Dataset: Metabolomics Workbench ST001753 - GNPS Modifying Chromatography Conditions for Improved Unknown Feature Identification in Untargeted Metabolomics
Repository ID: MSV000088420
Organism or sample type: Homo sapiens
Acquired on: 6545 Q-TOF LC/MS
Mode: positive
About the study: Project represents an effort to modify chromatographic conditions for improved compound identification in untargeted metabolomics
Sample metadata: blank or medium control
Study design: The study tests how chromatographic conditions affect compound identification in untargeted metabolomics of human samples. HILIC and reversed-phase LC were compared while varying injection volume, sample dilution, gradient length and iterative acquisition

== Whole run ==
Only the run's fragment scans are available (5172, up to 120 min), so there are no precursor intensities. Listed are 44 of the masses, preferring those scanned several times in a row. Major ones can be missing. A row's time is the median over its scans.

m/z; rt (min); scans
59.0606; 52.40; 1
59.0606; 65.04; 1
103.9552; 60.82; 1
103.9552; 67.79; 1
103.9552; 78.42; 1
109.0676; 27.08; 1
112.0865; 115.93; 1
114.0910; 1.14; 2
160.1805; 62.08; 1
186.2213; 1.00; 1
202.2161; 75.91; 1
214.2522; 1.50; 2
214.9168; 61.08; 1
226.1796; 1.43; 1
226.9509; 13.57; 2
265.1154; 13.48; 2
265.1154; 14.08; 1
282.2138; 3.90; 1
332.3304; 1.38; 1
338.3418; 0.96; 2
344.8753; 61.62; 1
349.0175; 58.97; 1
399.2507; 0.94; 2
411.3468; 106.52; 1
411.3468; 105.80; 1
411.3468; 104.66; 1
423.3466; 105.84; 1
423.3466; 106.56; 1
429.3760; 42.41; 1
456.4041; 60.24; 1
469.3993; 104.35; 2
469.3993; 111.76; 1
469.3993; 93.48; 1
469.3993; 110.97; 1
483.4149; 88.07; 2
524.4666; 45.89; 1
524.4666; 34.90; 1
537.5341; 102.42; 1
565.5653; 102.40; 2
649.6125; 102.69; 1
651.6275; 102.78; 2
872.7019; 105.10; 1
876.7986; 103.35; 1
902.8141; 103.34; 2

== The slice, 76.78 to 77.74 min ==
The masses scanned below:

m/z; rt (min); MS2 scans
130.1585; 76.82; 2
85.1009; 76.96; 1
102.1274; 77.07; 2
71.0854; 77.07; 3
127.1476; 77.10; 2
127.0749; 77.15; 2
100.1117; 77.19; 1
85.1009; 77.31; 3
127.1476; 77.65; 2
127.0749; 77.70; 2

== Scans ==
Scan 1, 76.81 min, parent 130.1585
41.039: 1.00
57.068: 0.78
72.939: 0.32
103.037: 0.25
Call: Composition C8H20N+; not identified further.

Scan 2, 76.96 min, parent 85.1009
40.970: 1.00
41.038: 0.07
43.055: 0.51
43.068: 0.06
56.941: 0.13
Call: Composition C6H13+; not identified further. Some main peaks are unassigned, so the spectrum may be mixed.

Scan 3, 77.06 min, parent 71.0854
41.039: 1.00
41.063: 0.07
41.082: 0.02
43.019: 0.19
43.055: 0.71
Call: Composition C5H11+; not identified further. A better scan would help confirm this. (p = 0.91).
Assigned peaks:
- 43.055: C3H7+
- 41.039: C3H5+

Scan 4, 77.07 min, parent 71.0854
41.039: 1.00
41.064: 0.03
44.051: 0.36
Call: Composition C5H11+; not identified further. (p = 0.93).
Assigned peaks:
- 41.039: C3H5+

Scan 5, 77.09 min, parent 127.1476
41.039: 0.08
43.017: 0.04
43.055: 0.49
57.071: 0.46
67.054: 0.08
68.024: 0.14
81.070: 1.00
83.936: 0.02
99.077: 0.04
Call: Composition C9H19+; not identified further. Some main peaks are unassigned, so the spectrum may be mixed.

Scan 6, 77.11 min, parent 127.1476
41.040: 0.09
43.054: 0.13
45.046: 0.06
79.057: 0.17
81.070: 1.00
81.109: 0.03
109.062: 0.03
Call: Ion formula probably C9H19+. The call may need more than this one scan. Some main peaks are unassigned, so the spectrum may be mixed.

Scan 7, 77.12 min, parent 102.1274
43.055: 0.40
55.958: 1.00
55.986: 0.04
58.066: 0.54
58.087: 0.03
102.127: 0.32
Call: Ion C6H16N+, likely [M+H]+ of C6H15N; structure open.

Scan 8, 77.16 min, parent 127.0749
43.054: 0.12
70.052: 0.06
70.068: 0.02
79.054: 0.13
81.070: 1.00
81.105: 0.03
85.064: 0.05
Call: Ion C7H11O2+, likely [M+H]+ of C7H10O2; structure open. (p = 0.88).
Assigned peaks:
- 85.064: C5H9O+
- 81.070: C6H9+
- 79.054: C6H7+
- 43.054: C3H7+

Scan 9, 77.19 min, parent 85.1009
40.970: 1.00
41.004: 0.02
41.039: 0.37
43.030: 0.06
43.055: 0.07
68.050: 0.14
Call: Composition C6H13+; not identified further. Some main peaks are unassigned, so the spectrum may be mixed.

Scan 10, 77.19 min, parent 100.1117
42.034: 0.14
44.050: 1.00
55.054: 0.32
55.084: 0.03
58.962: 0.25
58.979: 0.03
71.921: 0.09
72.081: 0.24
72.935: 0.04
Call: Ion C6H14N+, likely [M+H]+ of C6H13N; structure open. (p = 0.86).
Assigned peaks:
- 72.081: C4H10N+
- 55.054: C4H7+
- 44.050: C2H6N+
- 42.034: C2H4N+

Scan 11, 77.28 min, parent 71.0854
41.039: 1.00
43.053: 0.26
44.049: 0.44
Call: Composition C5H11+; not identified further. A better scan would help confirm this. (p = 0.90).
Assigned peaks:
- 43.053: C3H7+
- 41.039: C3H5+

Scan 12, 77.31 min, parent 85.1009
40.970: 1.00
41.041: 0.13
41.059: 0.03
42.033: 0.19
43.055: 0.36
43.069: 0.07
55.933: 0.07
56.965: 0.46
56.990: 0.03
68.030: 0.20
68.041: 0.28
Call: Composition C6H13+; not identified further. Some main peaks are unassigned, so the spectrum may be mixed.

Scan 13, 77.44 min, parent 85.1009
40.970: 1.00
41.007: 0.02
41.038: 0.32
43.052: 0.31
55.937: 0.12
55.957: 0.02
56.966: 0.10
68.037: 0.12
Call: Composition C6H13+; not identified further. Some main peaks are unassigned, so the spectrum may be mixed.

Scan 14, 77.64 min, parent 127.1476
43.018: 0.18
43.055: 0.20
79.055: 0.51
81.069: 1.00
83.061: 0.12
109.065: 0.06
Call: Ion formula probably C9H19+. The call may need more than this one scan. Some main peaks are unassigned, so the spectrum may be mixed.

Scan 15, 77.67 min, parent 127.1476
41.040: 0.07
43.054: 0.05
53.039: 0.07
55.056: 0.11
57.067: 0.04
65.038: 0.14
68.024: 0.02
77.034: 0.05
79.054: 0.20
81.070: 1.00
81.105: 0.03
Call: Ion formula probably C9H19+. The call may need more than this one scan. Some main peaks are unassigned, so the spectrum may be mixed.

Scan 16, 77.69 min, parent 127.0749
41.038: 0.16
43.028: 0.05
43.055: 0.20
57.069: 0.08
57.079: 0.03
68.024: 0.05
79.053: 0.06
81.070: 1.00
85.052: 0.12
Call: Ion C7H11O2+, likely [M+H]+ of C7H10O2; structure open. (p = 0.89).
Assigned peaks:
- 81.070: C6H9+
- 57.069: C4H9+
- 43.055: C3H7+
- 41.038: C3H5+

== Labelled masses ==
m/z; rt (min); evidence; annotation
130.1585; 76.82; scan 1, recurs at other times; probably C8H20N+ (perhaps background, or a peak's tail)
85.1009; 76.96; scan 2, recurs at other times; probably C6H13+ (the spectrum may be mixed) (perhaps background, or a peak's tail)
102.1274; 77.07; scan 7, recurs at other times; probably C6H15N [M+H]+ (perhaps background, or a peak's tail)
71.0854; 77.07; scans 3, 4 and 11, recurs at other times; probably C5H11+ (perhaps background, or a peak's tail)
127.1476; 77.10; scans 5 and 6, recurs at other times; probably C9H19+ (the spectrum may be mixed) (perhaps background, or a peak's tail)
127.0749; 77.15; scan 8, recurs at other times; probably C7H10O2 [M+H]+ (perhaps background, or a peak's tail)
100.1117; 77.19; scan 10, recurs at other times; probably C6H13N [M+H]+ (perhaps background, or a peak's tail)
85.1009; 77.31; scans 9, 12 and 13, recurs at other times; probably C6H13+ (the spectrum may be mixed) (perhaps background, or a peak's tail)
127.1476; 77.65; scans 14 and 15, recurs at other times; tentatively C9H19+ (the spectrum may be mixed) (perhaps background, or a peak's tail)
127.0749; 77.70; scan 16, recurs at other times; probably C7H10O2 [M+H]+ (perhaps background, or a peak's tail)